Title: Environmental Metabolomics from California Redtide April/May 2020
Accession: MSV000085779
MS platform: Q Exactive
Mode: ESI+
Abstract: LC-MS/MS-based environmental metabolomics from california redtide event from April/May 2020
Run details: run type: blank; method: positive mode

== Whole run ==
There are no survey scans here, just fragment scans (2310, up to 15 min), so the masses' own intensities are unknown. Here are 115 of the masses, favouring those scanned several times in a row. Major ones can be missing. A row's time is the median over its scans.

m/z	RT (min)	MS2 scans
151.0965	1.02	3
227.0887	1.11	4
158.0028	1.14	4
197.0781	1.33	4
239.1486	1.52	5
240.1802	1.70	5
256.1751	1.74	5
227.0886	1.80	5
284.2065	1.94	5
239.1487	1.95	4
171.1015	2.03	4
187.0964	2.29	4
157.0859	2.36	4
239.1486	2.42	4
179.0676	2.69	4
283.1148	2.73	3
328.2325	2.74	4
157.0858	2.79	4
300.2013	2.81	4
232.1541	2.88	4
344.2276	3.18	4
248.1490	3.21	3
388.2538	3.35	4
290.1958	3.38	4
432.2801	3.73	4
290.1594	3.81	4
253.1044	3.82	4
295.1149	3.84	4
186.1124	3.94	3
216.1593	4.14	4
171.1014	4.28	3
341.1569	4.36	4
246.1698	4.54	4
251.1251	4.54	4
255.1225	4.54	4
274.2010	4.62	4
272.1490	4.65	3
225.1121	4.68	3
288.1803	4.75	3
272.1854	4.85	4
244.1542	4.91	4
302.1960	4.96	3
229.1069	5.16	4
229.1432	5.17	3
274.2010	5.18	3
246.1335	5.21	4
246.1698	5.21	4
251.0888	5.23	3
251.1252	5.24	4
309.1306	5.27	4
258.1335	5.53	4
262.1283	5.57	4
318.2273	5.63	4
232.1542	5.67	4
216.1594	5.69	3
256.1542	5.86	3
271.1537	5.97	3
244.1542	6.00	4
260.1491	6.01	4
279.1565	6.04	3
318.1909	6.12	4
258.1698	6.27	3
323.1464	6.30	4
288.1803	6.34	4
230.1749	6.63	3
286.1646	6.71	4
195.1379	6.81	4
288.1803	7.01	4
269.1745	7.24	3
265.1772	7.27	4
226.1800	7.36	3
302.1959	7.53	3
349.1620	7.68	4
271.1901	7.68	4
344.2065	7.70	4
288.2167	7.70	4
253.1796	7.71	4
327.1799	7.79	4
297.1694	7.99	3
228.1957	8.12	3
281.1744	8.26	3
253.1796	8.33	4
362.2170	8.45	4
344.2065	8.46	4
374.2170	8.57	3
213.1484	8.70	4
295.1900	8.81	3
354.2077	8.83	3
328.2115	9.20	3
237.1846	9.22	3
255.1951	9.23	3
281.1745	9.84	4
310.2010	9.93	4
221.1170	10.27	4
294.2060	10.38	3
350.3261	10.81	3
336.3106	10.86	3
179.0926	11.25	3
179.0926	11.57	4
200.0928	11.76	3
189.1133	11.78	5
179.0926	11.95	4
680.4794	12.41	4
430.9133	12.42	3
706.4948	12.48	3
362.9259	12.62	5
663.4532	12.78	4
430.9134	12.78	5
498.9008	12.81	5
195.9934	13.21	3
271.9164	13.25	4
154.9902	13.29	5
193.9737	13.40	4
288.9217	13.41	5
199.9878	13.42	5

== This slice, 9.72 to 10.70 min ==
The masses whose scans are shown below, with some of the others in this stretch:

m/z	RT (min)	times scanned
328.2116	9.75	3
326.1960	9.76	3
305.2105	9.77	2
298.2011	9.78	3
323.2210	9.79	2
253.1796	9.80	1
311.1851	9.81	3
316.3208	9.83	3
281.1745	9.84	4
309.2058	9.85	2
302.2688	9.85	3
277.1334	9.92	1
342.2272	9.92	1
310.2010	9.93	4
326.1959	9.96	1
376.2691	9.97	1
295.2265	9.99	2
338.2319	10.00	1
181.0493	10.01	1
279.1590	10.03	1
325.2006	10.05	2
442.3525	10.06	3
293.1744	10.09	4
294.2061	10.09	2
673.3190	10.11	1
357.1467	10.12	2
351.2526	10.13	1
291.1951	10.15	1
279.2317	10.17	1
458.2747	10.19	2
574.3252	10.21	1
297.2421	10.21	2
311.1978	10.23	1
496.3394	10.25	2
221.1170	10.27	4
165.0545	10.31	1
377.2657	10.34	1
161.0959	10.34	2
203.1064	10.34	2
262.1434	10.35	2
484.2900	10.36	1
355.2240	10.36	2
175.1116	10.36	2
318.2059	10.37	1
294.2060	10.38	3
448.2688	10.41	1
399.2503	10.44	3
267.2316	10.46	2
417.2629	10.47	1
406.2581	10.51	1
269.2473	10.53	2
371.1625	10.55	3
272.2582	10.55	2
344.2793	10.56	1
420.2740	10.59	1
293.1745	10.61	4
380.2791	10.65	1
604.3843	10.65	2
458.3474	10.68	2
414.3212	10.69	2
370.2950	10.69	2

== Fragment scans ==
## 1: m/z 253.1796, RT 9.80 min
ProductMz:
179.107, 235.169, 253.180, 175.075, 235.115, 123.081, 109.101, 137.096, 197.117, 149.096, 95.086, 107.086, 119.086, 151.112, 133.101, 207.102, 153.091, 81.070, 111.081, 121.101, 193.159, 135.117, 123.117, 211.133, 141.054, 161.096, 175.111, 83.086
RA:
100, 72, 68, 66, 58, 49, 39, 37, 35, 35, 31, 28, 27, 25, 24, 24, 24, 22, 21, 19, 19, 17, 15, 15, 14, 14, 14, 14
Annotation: Likely formula C15H24O3 ([M+H]+, ion C15H25O3+). Estimated probability 0.89.
Fragment ions: 253.180: C15H25O3+ precursor; 235.169: C15H23O2+ loss of H2O; 211.133: C12H19O3+ loss of C3H6; 197.117: C11H17O3+ loss of C4H8; 193.159: C13H21O+ loss of C2H4O2; 179.107: C11H15O2+ loss of C4H10O; 175.111: C12H15O+; 153.091: C9H13O2+; 151.112: C10H15O+; 149.096: C10H13O+; 141.054: C7H9O3+; 135.117: C10H15+; 133.101: C10H13+; 123.117: C9H15+; 119.086: C9H11+; 111.081: C7H11O+; 109.101: C8H13+; 107.086: C8H11+; 95.086: C7H11+; 83.086: C6H11+; 81.070: C6H9+

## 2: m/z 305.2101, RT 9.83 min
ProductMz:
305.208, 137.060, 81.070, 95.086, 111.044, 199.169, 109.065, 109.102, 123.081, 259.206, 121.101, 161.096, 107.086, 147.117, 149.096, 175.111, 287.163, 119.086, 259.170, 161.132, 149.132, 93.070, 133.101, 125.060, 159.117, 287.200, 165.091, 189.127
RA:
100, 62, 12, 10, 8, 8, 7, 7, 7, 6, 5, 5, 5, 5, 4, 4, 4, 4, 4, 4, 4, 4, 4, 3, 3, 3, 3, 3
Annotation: Formula candidates: C19H29O3+, score 0.82. Assuming C19H29O3+: assigned ions: 259.206 C18H27O+, 259.170 C17H23O2+, 199.169 C12H23O2+, 189.127 C13H17O+, 175.111 C12H15O+, 165.091 C10H13O2+, 161.132 C12H17+, 161.096 C11H13O+, 159.117 C12H15+, 149.132 C11H17+, 149.096 C10H13O+, 147.117 C11H15+, 137.060 C8H9O2+, 133.101 C10H13+, 125.060 C7H9O2+, 119.086 C9H11+, 111.044 C6H7O2+, 109.102 C8H13+, 109.065 C7H9O+, 107.086 C8H11+, 95.086 C7H11+, 93.070 C7H9+, 81.070 C6H9+. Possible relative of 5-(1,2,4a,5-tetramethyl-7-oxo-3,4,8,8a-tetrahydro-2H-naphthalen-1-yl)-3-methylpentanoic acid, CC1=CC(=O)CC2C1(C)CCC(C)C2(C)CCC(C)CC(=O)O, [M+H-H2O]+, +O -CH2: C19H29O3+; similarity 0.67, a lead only.

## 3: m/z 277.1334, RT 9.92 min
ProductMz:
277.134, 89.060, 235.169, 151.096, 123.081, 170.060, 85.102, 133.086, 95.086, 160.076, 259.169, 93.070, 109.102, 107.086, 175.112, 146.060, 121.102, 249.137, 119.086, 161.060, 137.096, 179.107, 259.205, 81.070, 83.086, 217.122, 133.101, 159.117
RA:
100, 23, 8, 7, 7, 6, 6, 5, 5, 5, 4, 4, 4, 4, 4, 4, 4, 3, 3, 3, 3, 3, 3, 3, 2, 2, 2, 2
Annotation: Fragments with one fitting formula: 146.060 C9H8NO+, 133.101 C10H13+, 119.086 C9H11+, 109.102 C8H13+, 107.086 C8H11+, 95.086 C7H11+, 93.070 C7H9+, 89.060 C4H9O2+, 85.102 C6H13+, 83.086 C6H11+, 81.070 C6H9+.

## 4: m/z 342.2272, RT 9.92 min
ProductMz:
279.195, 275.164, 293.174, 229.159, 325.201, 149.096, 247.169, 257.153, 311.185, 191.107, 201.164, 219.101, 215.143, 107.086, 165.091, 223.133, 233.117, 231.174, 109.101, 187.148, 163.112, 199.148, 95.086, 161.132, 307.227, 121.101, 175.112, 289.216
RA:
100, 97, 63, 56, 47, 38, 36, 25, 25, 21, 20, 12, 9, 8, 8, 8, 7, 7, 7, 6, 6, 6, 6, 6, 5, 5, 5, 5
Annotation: Likely formula C18H28O5 ([M+NH4]+, ion C18H32NO5+).

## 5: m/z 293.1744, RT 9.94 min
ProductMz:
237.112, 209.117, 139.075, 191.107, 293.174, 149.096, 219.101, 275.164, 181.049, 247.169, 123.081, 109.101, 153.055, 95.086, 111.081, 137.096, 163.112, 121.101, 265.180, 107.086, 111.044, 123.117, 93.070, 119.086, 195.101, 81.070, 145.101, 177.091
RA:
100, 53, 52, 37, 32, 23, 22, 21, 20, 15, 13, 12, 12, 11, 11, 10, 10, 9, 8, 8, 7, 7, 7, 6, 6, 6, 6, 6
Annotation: Likely formula C17H24O4 ([M+H]+, ion C17H25O4+). Estimated probability 0.75.
Fragment ions: 293.174: C17H25O4+ precursor; 265.180: C16H25O3+ loss of CO; 247.169: C16H23O2+ loss of CH2O2; 237.112: C13H17O4+ loss of C4H8; 219.101: C13H15O3+ loss of C4H10O; 209.117: C12H17O3+ loss of C5H8O; 195.101: C11H15O3+ loss of C6H10O; 191.107: C12H15O2+; 181.049: C9H9O4+; 177.091: C11H13O2+; 163.112: C11H15O+; 153.055: C8H9O3+; 149.096: C10H13O+; 145.101: C11H13+; 139.075: C8H11O2+; 123.117: C9H15+; 119.086: C9H11+; 111.081: C7H11O+; 111.044: C6H7O2+; 109.101: C8H13+; 107.086: C8H11+; 95.086: C7H11+; 93.070: C7H9+; 81.070: C6H9+

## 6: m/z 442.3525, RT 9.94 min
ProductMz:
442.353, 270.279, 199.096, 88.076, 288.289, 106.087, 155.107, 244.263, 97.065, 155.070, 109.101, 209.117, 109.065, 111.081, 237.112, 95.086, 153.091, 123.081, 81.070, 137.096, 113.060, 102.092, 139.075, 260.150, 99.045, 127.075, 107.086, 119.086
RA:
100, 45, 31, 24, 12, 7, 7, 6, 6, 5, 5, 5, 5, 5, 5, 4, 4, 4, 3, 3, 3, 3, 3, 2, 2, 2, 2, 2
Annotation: Fragments with one fitting formula: 155.070 C8H11O3+, 113.060 C6H9O2+, 111.081 C7H11O+, 109.101 C8H13+, 109.065 C7H9O+, 106.087 C4H12NO2+, 102.092 C5H12NO+, 99.045 C5H7O2+, 97.065 C6H9O+, 95.086 C7H11+, 88.076 C4H10NO+, 81.070 C6H9+.

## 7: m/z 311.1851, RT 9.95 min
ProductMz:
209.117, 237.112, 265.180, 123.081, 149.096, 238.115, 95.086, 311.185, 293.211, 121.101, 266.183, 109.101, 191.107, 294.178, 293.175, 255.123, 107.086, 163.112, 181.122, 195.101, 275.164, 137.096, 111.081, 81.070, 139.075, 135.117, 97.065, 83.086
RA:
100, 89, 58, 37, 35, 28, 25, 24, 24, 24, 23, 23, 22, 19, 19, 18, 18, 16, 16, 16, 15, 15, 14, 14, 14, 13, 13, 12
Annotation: Likely formula C17H26O5 ([M+H]+, ion C17H27O5+). Estimated probability 0.83.
Fragment ions: 311.185: C17H27O5+ precursor; 293.175: C17H25O4+ loss of H2O; 275.164: C17H23O3+ loss of 2 H2O; 265.180: C16H25O3+ loss of CH2O2; 255.123: C13H19O5+ loss of C4H8; 237.112: C13H17O4+ loss of C4H10O; 209.117: C12H17O3+; 195.101: C11H15O3+; 191.107: C12H15O2+; 181.122: C11H17O2+; 163.112: C11H15O+; 149.096: C10H13O+; 139.075: C8H11O2+; 135.117: C10H15+; 111.081: C7H11O+; 109.101: C8H13+; 107.086: C8H11+; 97.065: C6H9O+; 95.086: C7H11+; 83.086: C6H11+; 81.070: C6H9+

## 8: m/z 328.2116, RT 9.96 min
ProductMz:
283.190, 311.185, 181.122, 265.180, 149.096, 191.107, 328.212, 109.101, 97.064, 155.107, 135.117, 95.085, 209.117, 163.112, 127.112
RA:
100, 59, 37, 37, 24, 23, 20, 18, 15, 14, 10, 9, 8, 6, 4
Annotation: Likely formula C17H26O5 ([M+NH4]+, ion C17H30NO5+).

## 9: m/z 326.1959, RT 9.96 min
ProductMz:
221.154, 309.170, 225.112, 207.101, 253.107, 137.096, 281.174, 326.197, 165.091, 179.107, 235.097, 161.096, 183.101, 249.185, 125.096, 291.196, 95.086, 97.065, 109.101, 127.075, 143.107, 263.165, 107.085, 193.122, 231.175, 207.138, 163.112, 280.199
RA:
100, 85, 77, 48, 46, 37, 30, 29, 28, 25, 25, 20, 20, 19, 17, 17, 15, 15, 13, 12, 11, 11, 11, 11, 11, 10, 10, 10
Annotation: Likely formula C17H24O5 ([M+NH4]+, ion C17H28NO5+). This scan alone may not settle the call. Estimated probability 0.85.
Fragment ions: 326.197: C17H28NO5+ precursor; 309.170: C17H25O5+ loss of NH3; 263.165: C16H23O3+ loss of CH5NO2; 249.185: C16H25O2+ loss of CH3NO3; 231.175: C16H23O+ loss of CH5NO4; 225.112: C12H17O4+; 221.154: C14H21O2+; 207.138: C13H19O2+; 207.101: C12H15O3+; 193.122: C12H17O2+; 183.101: C10H15O3+; 179.107: C11H15O2+; 165.091: C10H13O2+; 163.112: C11H15O+; 161.096: C11H13O+; 143.107: C8H15O2+; 127.075: C7H11O2+; 125.096: C8H13O+; 109.101: C8H13+; 107.085: C8H11+; 97.065: C6H9O+; 95.086: C7H11+
Candidates for C17H24O5 [M+NH4]+, with the chance of each: CC(=O)C1(O)C(O)=C(C(=O)CC(C)C)C(=O)C1CC=C(C)C 17%; COC12OOC3(C=C1C(=O)C(C)(C)C(=O)C2(C)C)CCCC3 8%; other 75%

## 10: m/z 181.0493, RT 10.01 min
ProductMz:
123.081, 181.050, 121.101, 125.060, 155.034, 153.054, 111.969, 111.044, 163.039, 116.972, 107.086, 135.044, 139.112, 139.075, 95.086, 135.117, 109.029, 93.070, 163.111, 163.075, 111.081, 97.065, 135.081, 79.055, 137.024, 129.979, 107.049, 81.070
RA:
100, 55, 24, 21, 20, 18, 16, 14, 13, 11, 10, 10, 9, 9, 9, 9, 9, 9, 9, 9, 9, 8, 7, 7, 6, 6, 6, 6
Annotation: Best ion formula, uncertain: C9H9O4+.

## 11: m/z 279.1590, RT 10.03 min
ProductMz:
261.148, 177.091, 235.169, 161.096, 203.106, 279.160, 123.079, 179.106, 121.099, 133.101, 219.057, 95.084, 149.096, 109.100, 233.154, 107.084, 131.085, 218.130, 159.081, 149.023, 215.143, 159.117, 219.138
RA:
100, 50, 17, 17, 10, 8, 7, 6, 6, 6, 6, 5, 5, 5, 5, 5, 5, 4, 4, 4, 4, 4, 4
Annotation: Likely formula C16H22O4 ([M+H]+, ion C16H23O4+). Estimated probability 0.86.
Fragment ions: 279.160: C16H23O4+ precursor; 261.148: C16H21O3+ loss of H2O; 235.169: C15H23O2+ loss of CO2; 233.154: C15H21O2+ loss of CH2O2; 219.138: C14H19O2+ loss of C2H4O2; 215.143: C15H19O+ loss of CH2O2 + H2O; 203.106: C13H15O2+ loss of C3H8O2; 179.106: C11H15O2+; 177.091: C11H13O2+; 161.096: C11H13O+; 159.117: C12H15+; 159.081: C11H11O+; 149.096: C10H13O+; 149.023: C8H5O3+; 133.101: C10H13+; 131.085: C10H11+

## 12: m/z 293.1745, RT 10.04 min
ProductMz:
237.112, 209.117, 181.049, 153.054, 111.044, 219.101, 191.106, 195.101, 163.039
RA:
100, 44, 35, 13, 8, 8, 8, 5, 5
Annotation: Likely formula C17H24O4 ([M+H]+, ion C17H25O4+).

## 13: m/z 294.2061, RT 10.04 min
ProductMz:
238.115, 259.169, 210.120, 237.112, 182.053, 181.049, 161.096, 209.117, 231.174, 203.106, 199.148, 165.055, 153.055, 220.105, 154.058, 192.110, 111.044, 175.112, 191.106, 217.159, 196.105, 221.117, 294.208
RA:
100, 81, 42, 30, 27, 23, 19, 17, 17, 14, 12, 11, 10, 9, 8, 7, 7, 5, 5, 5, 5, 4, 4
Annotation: Likely formula C17H24O3 ([M+NH4]+, ion C17H28NO3+). Much of the strong signal is not assigned to this ion.

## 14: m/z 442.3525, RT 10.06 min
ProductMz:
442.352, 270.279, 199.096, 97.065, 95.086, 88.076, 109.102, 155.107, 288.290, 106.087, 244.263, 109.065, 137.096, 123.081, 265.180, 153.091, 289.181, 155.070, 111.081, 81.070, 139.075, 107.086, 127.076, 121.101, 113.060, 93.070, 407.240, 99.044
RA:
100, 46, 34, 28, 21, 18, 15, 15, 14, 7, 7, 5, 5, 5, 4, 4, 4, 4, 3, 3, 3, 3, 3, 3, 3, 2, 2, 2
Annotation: Fragments with one fitting formula: 155.070 C8H11O3+, 127.076 C7H11O2+, 113.060 C6H9O2+, 111.081 C7H11O+, 109.102 C8H13+, 109.065 C7H9O+, 107.086 C8H11+, 106.087 C4H12NO2+, 99.044 C5H7O2+, 97.065 C6H9O+, 95.086 C7H11+, 93.070 C7H9+, 88.076 C4H10NO+, 81.070 C6H9+.

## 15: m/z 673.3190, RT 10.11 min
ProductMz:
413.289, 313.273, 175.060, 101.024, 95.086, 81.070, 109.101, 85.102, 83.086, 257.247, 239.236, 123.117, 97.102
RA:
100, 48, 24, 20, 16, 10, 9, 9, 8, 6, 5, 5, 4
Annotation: The ion is C29H54O15P+.

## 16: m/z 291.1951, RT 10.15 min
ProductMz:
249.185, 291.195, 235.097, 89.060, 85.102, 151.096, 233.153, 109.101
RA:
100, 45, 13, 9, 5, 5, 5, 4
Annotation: Likely formula C18H26O3 ([M+H]+, ion C18H27O3+). Estimated probability 0.84.
Fragment ions: 291.195: C18H27O3+ precursor; 249.185: C16H25O2+ loss of C2H2O; 109.101: C8H13+; 85.102: C6H13+

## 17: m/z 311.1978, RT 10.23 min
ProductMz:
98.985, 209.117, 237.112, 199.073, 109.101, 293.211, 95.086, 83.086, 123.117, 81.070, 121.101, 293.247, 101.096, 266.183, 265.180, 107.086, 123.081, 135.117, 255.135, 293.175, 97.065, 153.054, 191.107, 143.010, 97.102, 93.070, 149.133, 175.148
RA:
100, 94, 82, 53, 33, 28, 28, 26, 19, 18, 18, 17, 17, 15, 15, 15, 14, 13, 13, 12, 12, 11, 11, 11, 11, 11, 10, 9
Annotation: Likely formula C14H31O5P ([M+H]+, ion C14H32O5P+). Estimated probability 0.89.
Fragment ions: 255.135: C10H24O5P+ loss of C4H8; 199.073: C6H16O5P+; 175.148: C13H19+; 149.133: C11H17+; 143.010: C2H8O5P+; 135.117: C10H15+; 123.117: C9H15+; 109.101: C8H13+; 107.086: C8H11+; 101.096: C6H13O+; 98.985: H4O4P+; 97.102: C7H13+; 97.065: C6H9O+; 95.086: C7H11+; 93.070: C7H9+; 83.086: C6H11+; 81.070: C6H9+
Candidates for C14H31O5P [M+H]+, with the chance of each: CCCCOCCOP(=O)(OCCCC)OCCCC (in silico) 21%; other 79%

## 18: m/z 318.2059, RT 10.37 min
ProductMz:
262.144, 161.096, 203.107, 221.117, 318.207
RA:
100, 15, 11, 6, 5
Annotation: The ion is C19H28NO3+.

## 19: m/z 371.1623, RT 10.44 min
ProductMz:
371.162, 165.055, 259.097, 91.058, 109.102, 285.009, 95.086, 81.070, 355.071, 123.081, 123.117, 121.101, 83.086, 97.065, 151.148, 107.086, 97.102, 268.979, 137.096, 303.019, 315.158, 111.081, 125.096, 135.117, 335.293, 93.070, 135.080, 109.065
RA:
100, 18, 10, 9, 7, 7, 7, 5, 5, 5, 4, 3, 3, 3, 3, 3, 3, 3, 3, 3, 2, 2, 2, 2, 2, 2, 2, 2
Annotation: Fragments with one fitting formula: 135.117 C10H15+, 123.117 C9H15+, 111.081 C7H11O+, 109.102 C8H13+, 109.065 C7H9O+, 107.086 C8H11+, 97.102 C7H13+, 97.065 C6H9O+, 95.086 C7H11+, 93.070 C7H9+, 83.086 C6H11+, 81.070 C6H9+.

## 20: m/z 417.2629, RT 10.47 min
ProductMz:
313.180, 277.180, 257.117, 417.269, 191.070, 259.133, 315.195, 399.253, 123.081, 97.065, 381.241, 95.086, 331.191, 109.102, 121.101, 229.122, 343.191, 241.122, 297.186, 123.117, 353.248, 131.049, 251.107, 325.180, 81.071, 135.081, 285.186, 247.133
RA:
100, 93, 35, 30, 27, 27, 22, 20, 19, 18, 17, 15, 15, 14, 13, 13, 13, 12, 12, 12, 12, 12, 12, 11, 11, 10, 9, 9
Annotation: The ion is C25H37O5+. Estimated probability 1.00.
Fragment ions: 417.269: C25H37O5+ precursor; 399.253: C25H35O4+ loss of H2O; 353.248: C24H33O2+ loss of CH2O2 + H2O; 343.191: C21H27O4+ loss of C4H10O; 331.191: C20H27O4+ loss of C5H10O; 297.186: C20H25O2+; 285.186: C19H25O2+; 277.180: C17H25O3+; 259.133: C16H19O3+; 247.133: C15H19O3+; 241.122: C16H17O2+; 191.070: C11H11O3+; 135.081: C9H11O+; 131.049: C9H7O+; 123.117: C9H15+; 109.102: C8H13+; 97.065: C6H9O+; 95.086: C7H11+; 81.071: C6H9+

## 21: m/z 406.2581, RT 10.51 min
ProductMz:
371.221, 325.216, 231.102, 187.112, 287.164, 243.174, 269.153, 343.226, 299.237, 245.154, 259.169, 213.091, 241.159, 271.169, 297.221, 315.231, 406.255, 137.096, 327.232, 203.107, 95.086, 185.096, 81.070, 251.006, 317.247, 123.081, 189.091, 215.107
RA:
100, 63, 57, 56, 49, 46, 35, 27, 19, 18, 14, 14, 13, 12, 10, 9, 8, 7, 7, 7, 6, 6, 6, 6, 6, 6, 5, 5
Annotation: Likely formula C23H32O5 ([M+NH4]+, ion C23H36NO5+).

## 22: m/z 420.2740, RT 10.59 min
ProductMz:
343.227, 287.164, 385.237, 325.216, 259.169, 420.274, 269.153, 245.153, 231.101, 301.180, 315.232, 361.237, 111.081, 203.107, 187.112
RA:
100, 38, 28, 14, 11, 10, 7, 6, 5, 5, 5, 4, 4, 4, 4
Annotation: Likely formula C24H34O5 ([M+NH4]+, ion C24H38NO5+).

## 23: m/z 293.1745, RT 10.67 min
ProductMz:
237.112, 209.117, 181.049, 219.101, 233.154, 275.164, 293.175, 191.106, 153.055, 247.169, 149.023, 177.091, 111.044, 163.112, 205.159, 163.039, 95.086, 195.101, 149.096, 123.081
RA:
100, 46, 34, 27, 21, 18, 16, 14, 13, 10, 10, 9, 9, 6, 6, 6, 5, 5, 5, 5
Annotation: Likely formula C17H24O4 ([M+H]+, ion C17H25O4+). Estimated probability 0.80.
Fragment ions: 293.175: C17H25O4+ precursor; 275.164: C17H23O3+ loss of H2O; 237.112: C13H17O4+ loss of C4H8; 233.154: C15H21O2+ loss of C2H4O2; 219.101: C13H15O3+ loss of C4H10O; 209.117: C12H17O3+ loss of C5H8O; 205.159: C14H21O+ loss of C3H4O3; 195.101: C11H15O3+ loss of C6H10O; 191.106: C12H15O2+; 181.049: C9H9O4+; 177.091: C11H13O2+; 163.112: C11H15O+; 163.039: C9H7O3+; 153.055: C8H9O3+; 149.096: C10H13O+; 149.023: C8H5O3+; 111.044: C6H7O2+; 95.086: C7H11+

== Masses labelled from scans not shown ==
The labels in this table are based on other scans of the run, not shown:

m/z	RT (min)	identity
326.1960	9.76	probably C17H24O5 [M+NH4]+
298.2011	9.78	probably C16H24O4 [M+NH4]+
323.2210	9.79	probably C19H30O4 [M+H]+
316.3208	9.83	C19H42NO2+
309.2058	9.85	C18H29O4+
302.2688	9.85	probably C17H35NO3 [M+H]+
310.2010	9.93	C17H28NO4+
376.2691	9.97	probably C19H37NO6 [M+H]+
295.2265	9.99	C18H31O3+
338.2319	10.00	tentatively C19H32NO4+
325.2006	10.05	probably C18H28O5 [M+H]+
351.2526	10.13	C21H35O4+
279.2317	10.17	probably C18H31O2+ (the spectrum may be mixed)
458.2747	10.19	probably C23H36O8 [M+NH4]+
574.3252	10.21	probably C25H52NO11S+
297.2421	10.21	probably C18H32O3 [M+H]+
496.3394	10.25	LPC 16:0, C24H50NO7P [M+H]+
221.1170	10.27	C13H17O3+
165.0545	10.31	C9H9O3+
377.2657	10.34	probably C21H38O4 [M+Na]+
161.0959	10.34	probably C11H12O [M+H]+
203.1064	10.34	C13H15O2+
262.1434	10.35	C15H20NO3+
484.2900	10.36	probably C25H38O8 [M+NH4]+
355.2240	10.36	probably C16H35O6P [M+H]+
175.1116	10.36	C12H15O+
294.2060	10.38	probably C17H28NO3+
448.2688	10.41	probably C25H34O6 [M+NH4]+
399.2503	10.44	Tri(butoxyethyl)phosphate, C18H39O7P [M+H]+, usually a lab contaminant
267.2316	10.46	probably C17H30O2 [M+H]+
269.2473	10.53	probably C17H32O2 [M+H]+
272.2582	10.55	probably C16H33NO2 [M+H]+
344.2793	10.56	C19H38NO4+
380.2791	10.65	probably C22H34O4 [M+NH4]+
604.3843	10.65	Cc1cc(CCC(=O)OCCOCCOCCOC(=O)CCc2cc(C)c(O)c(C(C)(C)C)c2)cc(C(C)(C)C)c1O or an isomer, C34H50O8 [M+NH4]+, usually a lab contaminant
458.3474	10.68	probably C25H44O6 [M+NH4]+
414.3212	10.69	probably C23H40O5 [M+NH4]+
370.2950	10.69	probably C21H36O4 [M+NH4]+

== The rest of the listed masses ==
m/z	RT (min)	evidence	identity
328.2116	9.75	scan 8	probably C17H26O5 [M+NH4]+
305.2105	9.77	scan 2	no label
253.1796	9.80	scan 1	probably C15H24O3 [M+H]+
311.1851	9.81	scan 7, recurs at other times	probably C17H26O5 [M+H]+ (perhaps background, or a peak's tail)
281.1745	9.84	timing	probably [M+H]+ of the molecule that gives 298.2011 (C16H24O4)
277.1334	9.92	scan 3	no label
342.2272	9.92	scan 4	probably C18H28O5 [M+NH4]+
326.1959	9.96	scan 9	probably C17H24O5 [M+NH4]+
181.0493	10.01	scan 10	tentatively C9H9O4+
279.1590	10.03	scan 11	probably C16H22O4 [M+H]+
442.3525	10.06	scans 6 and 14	no label
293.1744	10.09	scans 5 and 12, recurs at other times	probably C17H24O4 [M+H]+ (perhaps background, or a peak's tail)
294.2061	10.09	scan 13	probably C17H24O3 [M+NH4]+ (the spectrum may be mixed)
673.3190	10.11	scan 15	probably C29H54O15P+
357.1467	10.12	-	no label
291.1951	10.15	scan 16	probably C18H26O3 [M+H]+
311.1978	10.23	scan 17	probably C14H31O5P [M+H]+
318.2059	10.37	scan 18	probably C19H28NO3+
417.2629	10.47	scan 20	C25H37O5+
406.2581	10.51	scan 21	probably C23H32O5 [M+NH4]+
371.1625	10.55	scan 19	no label
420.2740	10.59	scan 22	probably C24H34O5 [M+NH4]+
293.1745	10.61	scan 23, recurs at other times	probably C17H24O4 [M+H]+ (perhaps background, or a peak's tail)

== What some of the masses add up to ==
- At 9.78 min, 2 masses probably come from one molecule, C16H24O4: 298.2011 [M+NH4]+ and 281.1745 [M+H]+.